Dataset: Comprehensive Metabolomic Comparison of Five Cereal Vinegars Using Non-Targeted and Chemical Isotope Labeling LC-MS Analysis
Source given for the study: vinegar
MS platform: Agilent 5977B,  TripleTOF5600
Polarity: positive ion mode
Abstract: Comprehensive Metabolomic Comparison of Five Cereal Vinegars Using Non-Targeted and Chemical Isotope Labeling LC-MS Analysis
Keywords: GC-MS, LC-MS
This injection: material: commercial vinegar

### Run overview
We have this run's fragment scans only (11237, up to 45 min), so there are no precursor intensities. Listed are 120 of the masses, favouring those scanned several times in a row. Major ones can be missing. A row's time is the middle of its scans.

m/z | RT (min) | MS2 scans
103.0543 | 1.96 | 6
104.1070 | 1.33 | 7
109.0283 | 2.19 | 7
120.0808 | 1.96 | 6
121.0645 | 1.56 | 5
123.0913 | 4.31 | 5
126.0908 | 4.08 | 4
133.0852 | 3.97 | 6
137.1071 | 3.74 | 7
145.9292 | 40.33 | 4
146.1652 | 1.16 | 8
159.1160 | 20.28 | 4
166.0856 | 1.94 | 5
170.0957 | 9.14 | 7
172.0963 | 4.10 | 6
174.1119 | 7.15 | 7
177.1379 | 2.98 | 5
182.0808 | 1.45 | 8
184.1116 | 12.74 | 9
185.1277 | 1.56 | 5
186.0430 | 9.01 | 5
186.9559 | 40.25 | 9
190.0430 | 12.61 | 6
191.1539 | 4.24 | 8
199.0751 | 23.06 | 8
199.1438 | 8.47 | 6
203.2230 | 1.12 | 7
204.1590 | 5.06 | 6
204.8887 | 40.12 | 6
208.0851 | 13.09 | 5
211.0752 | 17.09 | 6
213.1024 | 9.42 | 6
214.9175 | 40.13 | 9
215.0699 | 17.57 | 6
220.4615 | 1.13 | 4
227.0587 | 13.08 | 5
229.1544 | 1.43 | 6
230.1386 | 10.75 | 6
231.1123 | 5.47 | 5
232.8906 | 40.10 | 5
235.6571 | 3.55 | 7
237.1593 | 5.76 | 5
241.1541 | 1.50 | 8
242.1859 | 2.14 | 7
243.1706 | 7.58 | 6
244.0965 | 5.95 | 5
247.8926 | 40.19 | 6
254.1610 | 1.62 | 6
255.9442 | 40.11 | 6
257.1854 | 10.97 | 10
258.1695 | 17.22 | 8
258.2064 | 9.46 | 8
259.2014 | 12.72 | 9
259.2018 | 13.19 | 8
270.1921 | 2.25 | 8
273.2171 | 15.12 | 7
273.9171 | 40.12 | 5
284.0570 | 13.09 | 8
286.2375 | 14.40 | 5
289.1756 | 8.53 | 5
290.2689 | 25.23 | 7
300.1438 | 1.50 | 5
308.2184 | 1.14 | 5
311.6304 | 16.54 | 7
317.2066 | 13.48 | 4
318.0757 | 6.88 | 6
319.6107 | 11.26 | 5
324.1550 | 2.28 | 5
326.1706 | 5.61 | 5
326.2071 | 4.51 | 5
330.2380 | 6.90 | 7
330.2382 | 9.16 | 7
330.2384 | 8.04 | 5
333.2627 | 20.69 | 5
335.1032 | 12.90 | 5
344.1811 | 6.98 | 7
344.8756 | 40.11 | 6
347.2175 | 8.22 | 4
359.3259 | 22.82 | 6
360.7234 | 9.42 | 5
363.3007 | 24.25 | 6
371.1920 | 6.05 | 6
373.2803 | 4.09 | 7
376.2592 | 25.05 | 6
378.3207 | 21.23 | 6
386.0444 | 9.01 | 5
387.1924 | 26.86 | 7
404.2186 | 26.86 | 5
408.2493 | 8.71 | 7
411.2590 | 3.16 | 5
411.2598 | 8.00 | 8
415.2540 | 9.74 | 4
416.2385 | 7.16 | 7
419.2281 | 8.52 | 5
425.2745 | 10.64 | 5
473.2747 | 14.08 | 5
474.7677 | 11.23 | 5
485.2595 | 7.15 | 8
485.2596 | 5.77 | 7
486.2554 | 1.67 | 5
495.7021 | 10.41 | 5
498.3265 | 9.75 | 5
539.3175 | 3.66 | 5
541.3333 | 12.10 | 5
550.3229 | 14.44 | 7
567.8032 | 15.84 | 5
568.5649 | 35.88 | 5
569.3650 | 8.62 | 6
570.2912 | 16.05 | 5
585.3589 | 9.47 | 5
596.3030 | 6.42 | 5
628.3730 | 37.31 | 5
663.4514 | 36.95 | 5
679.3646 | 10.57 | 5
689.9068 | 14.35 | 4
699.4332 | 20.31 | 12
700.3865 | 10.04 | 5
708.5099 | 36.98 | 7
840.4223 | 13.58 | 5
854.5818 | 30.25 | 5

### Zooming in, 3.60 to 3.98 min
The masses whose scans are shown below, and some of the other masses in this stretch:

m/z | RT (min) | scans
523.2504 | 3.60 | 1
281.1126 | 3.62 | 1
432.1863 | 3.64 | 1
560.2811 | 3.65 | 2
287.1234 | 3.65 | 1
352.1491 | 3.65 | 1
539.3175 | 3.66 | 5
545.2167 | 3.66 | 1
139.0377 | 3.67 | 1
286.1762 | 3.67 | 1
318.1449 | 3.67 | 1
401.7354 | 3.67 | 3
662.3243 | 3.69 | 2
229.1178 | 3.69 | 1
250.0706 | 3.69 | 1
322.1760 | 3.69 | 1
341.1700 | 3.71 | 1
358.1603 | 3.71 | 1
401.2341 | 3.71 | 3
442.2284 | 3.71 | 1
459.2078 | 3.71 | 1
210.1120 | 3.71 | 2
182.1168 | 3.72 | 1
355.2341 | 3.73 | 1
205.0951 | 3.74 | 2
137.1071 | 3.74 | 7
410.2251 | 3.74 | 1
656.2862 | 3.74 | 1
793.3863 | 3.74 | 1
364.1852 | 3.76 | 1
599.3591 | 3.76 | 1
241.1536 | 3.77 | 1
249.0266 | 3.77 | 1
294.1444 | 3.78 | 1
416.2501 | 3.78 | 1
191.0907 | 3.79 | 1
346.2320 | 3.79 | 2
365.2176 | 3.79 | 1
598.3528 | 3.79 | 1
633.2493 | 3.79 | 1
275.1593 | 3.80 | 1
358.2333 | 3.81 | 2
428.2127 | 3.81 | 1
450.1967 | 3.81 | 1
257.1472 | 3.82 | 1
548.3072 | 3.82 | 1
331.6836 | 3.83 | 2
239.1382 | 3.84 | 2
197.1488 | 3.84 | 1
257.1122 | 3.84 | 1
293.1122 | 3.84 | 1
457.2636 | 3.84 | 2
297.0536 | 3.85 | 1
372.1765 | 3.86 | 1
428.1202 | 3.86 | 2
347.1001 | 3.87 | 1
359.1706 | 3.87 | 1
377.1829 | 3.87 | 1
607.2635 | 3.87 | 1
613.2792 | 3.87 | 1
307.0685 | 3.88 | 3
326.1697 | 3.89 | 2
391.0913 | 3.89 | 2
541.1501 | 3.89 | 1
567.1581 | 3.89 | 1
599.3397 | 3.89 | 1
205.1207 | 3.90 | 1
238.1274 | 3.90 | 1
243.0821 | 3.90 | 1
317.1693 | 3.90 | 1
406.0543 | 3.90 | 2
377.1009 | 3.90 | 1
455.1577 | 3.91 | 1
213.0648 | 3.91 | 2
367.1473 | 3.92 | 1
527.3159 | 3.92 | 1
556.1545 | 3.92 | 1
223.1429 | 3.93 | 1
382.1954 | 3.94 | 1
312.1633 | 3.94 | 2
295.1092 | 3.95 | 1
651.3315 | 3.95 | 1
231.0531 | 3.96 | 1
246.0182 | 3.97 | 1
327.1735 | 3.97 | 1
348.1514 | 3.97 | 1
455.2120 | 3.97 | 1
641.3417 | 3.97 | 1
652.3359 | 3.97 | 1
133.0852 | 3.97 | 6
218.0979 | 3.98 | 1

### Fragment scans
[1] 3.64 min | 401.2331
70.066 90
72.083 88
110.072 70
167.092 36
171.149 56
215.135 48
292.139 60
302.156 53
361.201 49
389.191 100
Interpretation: No annotation.

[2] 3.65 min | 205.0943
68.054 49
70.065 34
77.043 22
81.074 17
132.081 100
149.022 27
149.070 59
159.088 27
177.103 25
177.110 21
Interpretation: Ion formula probably C9H14N2NaO2+. Another ion of the same compound would help confirm this.

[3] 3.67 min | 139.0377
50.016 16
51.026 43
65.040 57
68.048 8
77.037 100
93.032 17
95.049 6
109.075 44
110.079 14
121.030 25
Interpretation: Ion formula probably C7H7O3+. This scan alone may not settle the call. Much of the strong signal is not assigned to this ion.

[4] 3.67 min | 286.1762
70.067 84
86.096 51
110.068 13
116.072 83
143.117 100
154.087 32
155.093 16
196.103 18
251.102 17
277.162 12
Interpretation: Ion C13H24N3O4+, likely [M+H]+ of C13H23N3O4; structure open. Class: Carboxylic acids and derivatives.
Fragment ions:
- 86.096: C5H12N+
- 116.072: C5H10NO2+
- 143.117: C7H15N2O+
- 154.087: C8H12NO2+
Possible structures for C13H23N3O4 [M+H]+ (probability):
- 15% Gly-Ile-Pro, CCC(C)C(NC(=O)CN)C(=O)N1CCCC1C(=O)O
- 12% Ile-Gly-Pro, CCC(C)C(N)C(=O)NCC(=O)N1CCCC1C(=O)O
- 10% CC(C)CC(N)C(=O)NCC(=O)N1CCCC1C(=O)O
- 10% Gly-Leu-Pro, CC(C)CC(NC(=O)CN)C(=O)N1CCCC1C(=O)O
- 4% Ala-Val-Pro, CC(N)C(=O)NC(C(=O)N1CCCC1C(=O)O)C(C)C
- 49% other

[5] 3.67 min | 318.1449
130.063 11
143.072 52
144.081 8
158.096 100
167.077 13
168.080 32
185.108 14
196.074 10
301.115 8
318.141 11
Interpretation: Ion C16H20N3O4+, likely [M+H]+ of C16H19N3O4; structure open. Class: Harmala alkaloids.
Fragment ions:
- 143.072: C7H11O3+
- 144.081: C10H10N+
- 158.096: C11H12N+
- 185.108: C12H13N2+
- 196.074: C10H12O4+•
Possible structures for C16H19N3O4 [M+H]+ (probability):
- 19% CC1NC(C(=O)NC(CO)C(=O)O)Cc2c1[nH]c1ccccc21 (in silico)
- 81% other

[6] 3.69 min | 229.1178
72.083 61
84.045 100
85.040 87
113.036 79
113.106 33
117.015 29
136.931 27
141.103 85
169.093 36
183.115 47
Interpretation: Tentatively Pyroglutamylvaline, CC(C)C(NC(=O)C1CCC(=O)N1)C(=O)O or a related isomer (C10H16N2O4, [M+H]+).

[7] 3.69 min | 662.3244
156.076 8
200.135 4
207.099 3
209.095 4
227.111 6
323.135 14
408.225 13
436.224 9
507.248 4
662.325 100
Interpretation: Candidate ion formulas, none certain: C37H48N3O6S+ 0.11.

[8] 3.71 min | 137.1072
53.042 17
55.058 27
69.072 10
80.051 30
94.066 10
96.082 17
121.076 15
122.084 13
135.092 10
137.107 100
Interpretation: Ion formula C8H13N2+; adduct and structure open.

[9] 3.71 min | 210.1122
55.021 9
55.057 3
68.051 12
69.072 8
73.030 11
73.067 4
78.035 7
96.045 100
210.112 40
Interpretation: Ion formula probably C11H16NO3+. This spectrum alone may not be enough to confirm it.
Fragment ions:
- 78.035: C5H4N+
- 96.045: C5H6NO+
- 210.112: C11H16NO3+ (precursor)

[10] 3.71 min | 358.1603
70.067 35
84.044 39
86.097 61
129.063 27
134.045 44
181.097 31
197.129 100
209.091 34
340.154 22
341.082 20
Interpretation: Ion C15H24N3O7+, likely [M+H]+ of C15H23N3O7; structure open.
Fragment ions:
- 84.044: C4H6NO+
- 86.097: C5H12N+
- 134.045: C4H8NO4+
- 181.097: C9H13N2O2+
- 197.129: C10H17N2O2+

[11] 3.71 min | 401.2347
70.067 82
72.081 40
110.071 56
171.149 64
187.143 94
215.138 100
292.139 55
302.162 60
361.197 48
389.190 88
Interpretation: By mass alone: 72.081 C4H10N+.

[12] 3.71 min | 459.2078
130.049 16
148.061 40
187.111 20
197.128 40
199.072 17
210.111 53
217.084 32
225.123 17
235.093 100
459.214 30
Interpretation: Ion C19H31N4O9+, likely [M+H]+ of C19H30N4O9; structure open. Class: Polypeptides.
Fragment ions:
- 148.061: C5H10NO4+
- 187.111: C13H15O+
- 197.128: C10H17N2O2+
- 199.072: C8H11N2O4+
- 217.084: C11H11N3O2+•
- 225.123: C11H17N2O3+
- 235.093: C8H15N2O6+
- 459.214: C19H31N4O9+ (precursor)

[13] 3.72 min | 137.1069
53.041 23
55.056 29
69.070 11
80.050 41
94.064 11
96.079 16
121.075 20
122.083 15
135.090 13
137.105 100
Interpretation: [M+H]+ of 2,3,5,6-Tetramethylpyrazine (C8H12N2); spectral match. Cc1nc(C)c(C)nc1C No standard was run, so an isomer is possible. Compound class: Organoheterocyclic compounds / Diazines.
Fragment ions:
- 69.070: C5H9+
- 80.050: C5H6N+
- 94.064: C6H8N+

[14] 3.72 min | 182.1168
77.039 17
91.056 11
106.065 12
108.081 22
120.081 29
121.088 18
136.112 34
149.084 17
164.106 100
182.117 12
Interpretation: Ion C10H16NO2+, likely [M+H]+ of C10H15NO2; structure open.
Fragment ions:
- 77.039: C6H5+
- 106.065: C7H8N+
- 108.081: C7H10N+
- 120.081: C8H10N+
- 121.088: C8H11N+•
- 136.112: C9H14N+
- 149.084: C9H11NO+•
- 164.106: C10H14NO+
- 182.117: C10H16NO2+ (precursor)

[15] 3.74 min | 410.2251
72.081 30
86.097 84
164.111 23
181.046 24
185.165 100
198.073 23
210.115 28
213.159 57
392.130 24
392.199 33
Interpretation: By mass alone: 86.097 C5H12N+, 72.081 C4H10N+.

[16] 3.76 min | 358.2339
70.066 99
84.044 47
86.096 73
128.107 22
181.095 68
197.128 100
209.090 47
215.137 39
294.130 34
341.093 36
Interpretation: Ion formula probably C17H32N3O5+. This scan alone may not settle the call.
Fragment ions:
- 70.066: C4H8N+
- 84.044: C4H6NO+
- 86.096: C5H12N+
- 128.107: C7H14NO+
- 197.128: C10H17N2O2+

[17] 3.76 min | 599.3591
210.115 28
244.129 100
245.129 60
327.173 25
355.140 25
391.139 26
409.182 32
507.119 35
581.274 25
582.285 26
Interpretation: Ion C27H48N7O8+, likely [M+H]+ of C27H47N7O8; structure open. Class: Polypeptides. The selected precursor is its M+1 isotope peak.

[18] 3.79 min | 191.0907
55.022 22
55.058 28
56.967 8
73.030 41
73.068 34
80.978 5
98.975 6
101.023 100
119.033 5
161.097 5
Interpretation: Ion formula probably C8H15O5+. Another ion of the same compound would help confirm this. Much of the strong signal is not assigned to this ion.

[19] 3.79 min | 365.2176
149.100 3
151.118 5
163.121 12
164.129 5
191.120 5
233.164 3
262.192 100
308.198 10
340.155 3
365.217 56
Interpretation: Candidate ion formulas, none certain: C18H29N4O4+ 0.12.

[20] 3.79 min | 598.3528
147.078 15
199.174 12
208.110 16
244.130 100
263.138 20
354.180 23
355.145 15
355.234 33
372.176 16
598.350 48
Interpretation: Ion C27H48N7O8+, likely [M+H]+ of C27H47N7O8; structure open. Class: Polypeptides.
Fragment ions:
- 147.078: C5H11N2O3+
- 208.110: C12H16O3+•
- 263.138: C14H19N2O3+
- 598.350: C27H48N7O8+ (precursor)

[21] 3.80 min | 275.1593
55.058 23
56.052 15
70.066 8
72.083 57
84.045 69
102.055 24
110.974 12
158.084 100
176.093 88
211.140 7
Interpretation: Ion C12H23N2O5+, likely [M+H]+ of C12H22N2O5; structure open. Class: Carboxylic acids and derivatives.
Fragment ions:
- 70.066: C4H8N+
- 84.045: C4H6NO+
- 102.055: C4H8NO2+
- 158.084: C10H10N2+•
- 176.093: C7H14NO4+
Possible structures for C12H22N2O5 [M+H]+ (probability):
- 20% CCOC(=O)C(CCC(=O)O)NC(=O)C(N)C(C)C (in silico)
- 80% other

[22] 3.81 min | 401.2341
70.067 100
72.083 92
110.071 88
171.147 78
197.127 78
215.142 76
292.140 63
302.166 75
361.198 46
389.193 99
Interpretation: By mass alone: 110.071 C5H8N3+.

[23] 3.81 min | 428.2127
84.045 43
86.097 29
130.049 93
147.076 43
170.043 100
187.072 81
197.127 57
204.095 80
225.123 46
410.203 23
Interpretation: Ion C18H30N5O7+, likely [M+H]+ of C18H29N5O7; structure open. Class: Polypeptides.
Fragment ions:
- 84.045: C4H6NO+
- 86.097: C5H12N+
- 187.072: C7H11N2O4+
- 197.127: C8H15N5O+•
- 225.123: C11H17N2O3+
- 410.203: C18H28N5O6+

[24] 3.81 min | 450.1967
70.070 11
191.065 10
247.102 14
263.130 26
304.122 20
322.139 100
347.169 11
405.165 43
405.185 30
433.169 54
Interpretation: Comes out with scan 23, and the two masses fit one molecule, C18H29N5O7, as [M+H]+ there and [M+Na]+ here. So this ion is probably C18H29N5NaO7+.
Fragment ions:
- 191.065: C4H12N2NaO5+
- 247.102: C6H16N4NaO5+
- 263.130: C16H15N4+
- 304.122: C8H19N5NaO6+
- 347.169: C15H24N4NaO4+
- 433.169: C18H26N4NaO7+

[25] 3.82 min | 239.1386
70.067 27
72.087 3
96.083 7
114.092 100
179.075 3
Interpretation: Ion C12H19N2O3+, likely [M+H]+ of C12H18N2O3; structure open. This scan alone may not settle the call.
Fragment ions:
- 114.092: C6H12NO+

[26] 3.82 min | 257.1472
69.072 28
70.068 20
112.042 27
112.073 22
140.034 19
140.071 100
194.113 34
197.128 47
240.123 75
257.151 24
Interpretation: Ion formula probably C12H21N2O4+. Another ion of the same compound would help confirm this.
Fragment ions:
- 140.034: C6H6NO3+
- 140.071: C7H10NO2+
- 197.128: C10H17N2O2+
- 240.123: C12H18NO4+
- 257.151: C12H21N2O4+ (precursor)

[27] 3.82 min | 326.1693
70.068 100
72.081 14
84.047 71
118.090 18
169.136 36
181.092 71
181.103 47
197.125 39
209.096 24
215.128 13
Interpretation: Ion formula probably C15H24N3O5+. This scan alone may not settle the call. Much of the strong signal is not assigned to this ion.

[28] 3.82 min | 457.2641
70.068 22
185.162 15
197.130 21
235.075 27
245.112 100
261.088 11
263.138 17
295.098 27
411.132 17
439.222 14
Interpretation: Ion formula probably C21H37N4O7+.

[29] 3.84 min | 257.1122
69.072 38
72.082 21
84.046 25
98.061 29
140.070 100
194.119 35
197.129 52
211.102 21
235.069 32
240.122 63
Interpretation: By mass alone: 98.061 C5H8NO+, 72.082 C4H10N+.

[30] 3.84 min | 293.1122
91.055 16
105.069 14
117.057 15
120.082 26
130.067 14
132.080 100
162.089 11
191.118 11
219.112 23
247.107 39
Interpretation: Ion C14H17N2O5+, likely [M+H]+ of C14H16N2O5; structure open.

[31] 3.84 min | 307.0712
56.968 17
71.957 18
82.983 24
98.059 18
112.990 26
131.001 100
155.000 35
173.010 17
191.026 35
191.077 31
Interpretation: Unknown.

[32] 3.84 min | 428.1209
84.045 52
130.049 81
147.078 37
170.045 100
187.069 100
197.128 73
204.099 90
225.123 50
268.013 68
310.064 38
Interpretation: By mass alone: 84.045 C4H6NO+.

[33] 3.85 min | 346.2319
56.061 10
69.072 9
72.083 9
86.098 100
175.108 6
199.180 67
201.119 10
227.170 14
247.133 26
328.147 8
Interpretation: Ion formula C16H32N3O5+; adduct and structure open. This scan alone may not settle the call.

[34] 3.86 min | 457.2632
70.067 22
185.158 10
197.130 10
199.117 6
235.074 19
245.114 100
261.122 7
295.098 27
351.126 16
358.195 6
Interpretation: Ion C21H37N4O7+, likely [M+H]+ of C21H36N4O7; structure open. This scan alone may not settle the call.
Fragment ions:
- 197.130: C10H17N2O2+
- 235.074: C14H9N3O+•
- 245.114: C10H17N2O5+

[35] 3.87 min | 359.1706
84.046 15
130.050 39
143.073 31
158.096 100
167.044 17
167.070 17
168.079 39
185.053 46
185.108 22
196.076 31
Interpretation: Ion C18H23N4O4+, likely [M+H]+ of C18H22N4O4; structure open. Class: Carboxylic acids and derivatives.
Fragment ions:
- 130.050: C5H8NO3+
- 143.073: C10H9N+•
- 158.096: C11H12N+
- 167.044: C7H7N2O3+
- 167.070: C9H11O3+
- 168.079: C9H12O3+•
- 185.108: C12H13N2+
- 196.076: C13H10NO+
Possible structures for C18H22N4O4 [M+H]+ (probability):
- 18% CC1NC(C(=O)NC(CCC(N)=O)C(=O)O)Cc2c1[nH]c1ccccc21 (in silico)
- 82% other

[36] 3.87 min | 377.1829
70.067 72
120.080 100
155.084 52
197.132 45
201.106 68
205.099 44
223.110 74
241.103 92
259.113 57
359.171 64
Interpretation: Ion formula probably C21H26N2NaO3+.
Fragment ions:
- 197.132: C15H17+
- 241.103: C19H13+
- 259.113: C19H15O+
- 359.171: C21H24N2NaO2+

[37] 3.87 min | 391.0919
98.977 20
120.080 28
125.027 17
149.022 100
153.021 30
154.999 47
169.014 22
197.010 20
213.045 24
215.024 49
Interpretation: Unassigned.

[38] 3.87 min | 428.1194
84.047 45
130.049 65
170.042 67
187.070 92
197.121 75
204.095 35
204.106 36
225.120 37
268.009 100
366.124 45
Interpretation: Unassigned.

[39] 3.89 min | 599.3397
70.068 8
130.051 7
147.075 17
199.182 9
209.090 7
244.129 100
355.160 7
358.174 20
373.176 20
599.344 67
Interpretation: Ion C27H47N6O9+, likely [M+H]+ of C27H46N6O9; structure open. This scan alone may not settle the call.
Fragment ions:
- 244.129: C10H18N3O4+
- 599.344: C27H47N6O9+ (precursor)

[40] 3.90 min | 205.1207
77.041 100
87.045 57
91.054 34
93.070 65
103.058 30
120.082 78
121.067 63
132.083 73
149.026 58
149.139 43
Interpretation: By mass alone: 93.070 C7H9+, 91.054 C7H7+, 87.045 C4H7O2+.

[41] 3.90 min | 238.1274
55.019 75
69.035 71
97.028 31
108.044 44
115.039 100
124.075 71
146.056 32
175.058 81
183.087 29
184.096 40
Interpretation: Precursor loses 3 H2O to 184.096. By mass alone: 55.019 C3H3O+.

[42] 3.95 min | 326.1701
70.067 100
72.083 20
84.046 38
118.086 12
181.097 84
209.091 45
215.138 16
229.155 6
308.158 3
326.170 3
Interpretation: Ion formula C15H24N3O5+; adduct and structure open.
Fragment ions:
- 84.046: C4H6NO+
- 118.086: C5H12NO2+
- 181.097: C9H13N2O2+
- 209.091: C10H13N2O3+
- 229.155: C11H21N2O3+
- 326.170: C15H24N3O5+ (precursor)
Possible structures (probability):
- 17% Glu-Pro-Val, CC(C)C(NC(=O)C1CCCN1C(=O)C(N)CCC(=O)O)C(=O)O as [M+H-H2O]+
- 5% CC(C)C(NC(=O)C1CCCN1C(=O)C1CCC(=O)N1)C(=O)O as [M+H]+ (in silico)
- 3% CCCC(NC(=O)C1CCCN1C(=O)C1CCC(=O)N1)C(=O)O as [M+H]+ (in silico)
- 75% other

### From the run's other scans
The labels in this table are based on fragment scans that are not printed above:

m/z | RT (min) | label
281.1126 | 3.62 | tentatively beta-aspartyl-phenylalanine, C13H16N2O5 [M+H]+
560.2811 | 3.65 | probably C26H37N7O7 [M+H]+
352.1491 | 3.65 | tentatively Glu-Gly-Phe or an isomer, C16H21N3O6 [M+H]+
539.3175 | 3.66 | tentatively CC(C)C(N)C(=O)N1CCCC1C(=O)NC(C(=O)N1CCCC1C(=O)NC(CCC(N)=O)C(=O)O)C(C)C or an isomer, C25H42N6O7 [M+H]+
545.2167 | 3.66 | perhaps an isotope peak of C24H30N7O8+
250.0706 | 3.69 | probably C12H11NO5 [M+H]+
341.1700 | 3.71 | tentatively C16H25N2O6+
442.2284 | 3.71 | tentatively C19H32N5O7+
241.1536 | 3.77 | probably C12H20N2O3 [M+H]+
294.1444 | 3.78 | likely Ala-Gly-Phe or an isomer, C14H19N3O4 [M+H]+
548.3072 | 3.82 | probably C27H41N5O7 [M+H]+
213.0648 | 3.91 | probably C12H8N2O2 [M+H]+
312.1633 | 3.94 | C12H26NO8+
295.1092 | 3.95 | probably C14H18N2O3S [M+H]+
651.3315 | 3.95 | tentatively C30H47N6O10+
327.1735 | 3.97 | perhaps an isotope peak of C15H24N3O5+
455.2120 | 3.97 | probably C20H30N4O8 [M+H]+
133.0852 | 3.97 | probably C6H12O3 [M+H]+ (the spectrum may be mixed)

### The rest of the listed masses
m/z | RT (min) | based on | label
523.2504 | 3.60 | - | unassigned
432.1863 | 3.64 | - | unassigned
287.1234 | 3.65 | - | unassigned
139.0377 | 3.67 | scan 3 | tentatively C7H7O3+ (the spectrum may be mixed)
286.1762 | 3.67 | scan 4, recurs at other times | probably C13H23N3O4 [M+H]+ (perhaps background, or a peak's tail)
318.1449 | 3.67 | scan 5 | probably C16H19N3O4 [M+H]+
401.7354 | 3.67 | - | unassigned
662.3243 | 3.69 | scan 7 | unassigned
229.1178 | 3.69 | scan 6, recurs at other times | tentatively Pyroglutamylvaline or an isomer, C10H16N2O4 [M+H]+ (perhaps background, or a peak's tail)
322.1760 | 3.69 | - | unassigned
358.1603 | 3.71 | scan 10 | probably C15H23N3O7 [M+H]+
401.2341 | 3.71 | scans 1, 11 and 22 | unassigned
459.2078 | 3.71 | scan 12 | probably C19H30N4O9 [M+H]+
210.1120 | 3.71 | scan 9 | tentatively C11H16NO3+
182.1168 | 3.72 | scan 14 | probably C10H15NO2 [M+H]+
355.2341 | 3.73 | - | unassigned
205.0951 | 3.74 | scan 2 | tentatively C9H14N2NaO2+
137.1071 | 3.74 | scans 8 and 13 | putatively 2,3,5,6-Tetramethylpyrazine, C8H12N2 [M+H]+
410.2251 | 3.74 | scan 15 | unassigned
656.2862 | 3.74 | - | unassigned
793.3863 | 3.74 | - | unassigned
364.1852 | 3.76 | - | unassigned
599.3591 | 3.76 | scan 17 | perhaps an isotope peak of C27H48N7O8+
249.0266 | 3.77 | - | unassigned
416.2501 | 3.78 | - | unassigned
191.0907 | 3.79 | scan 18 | tentatively C8H15O5+ (the spectrum may be mixed)
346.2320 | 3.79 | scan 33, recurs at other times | probably C16H32N3O5+ (perhaps background, or a peak's tail)
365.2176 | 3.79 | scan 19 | unassigned
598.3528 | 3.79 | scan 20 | probably C27H47N7O8 [M+H]+
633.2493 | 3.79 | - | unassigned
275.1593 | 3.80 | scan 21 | probably C12H22N2O5 [M+H]+
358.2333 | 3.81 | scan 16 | tentatively C17H32N3O5+
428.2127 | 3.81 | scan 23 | probably C18H29N5O7 [M+H]+
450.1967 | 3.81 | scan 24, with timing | probably [M+Na]+ of the molecule that gives 428.2127 (C18H29N5O7)
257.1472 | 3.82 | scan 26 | tentatively C12H21N2O4+
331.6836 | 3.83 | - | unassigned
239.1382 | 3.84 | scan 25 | probably C12H18N2O3 [M+H]+
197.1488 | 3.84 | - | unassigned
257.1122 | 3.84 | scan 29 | unassigned
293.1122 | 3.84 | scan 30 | probably C14H16N2O5 [M+H]+
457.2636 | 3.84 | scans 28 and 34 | probably C21H36N4O7 [M+H]+
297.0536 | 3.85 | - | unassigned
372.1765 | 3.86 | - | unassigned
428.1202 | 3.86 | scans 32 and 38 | unassigned
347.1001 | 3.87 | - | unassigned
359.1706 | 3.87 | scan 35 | probably C18H22N4O4 [M+H]+
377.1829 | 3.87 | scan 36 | tentatively C21H26N2NaO3+
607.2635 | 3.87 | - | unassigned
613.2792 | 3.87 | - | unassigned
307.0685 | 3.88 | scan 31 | unassigned
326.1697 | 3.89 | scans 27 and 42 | tentatively C15H24N3O5+ (the spectrum may be mixed)
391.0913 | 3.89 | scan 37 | unassigned
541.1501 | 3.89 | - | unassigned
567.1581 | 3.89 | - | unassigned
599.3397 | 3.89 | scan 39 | probably C27H46N6O9 [M+H]+
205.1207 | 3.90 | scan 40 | unassigned
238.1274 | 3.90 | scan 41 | unassigned
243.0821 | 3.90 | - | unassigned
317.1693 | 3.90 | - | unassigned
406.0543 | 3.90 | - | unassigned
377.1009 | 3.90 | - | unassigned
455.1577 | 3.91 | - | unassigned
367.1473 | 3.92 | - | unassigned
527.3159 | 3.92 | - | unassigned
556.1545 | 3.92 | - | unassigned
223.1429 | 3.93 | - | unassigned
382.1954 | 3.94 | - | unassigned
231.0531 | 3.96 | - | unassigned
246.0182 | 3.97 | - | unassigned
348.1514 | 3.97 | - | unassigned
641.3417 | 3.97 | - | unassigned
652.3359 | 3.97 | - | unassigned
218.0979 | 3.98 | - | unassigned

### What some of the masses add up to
- At 3.81 min, 2 masses probably come from one molecule, C18H29N5O7: 428.2127 [M+H]+ and 450.1967 [M+Na]+.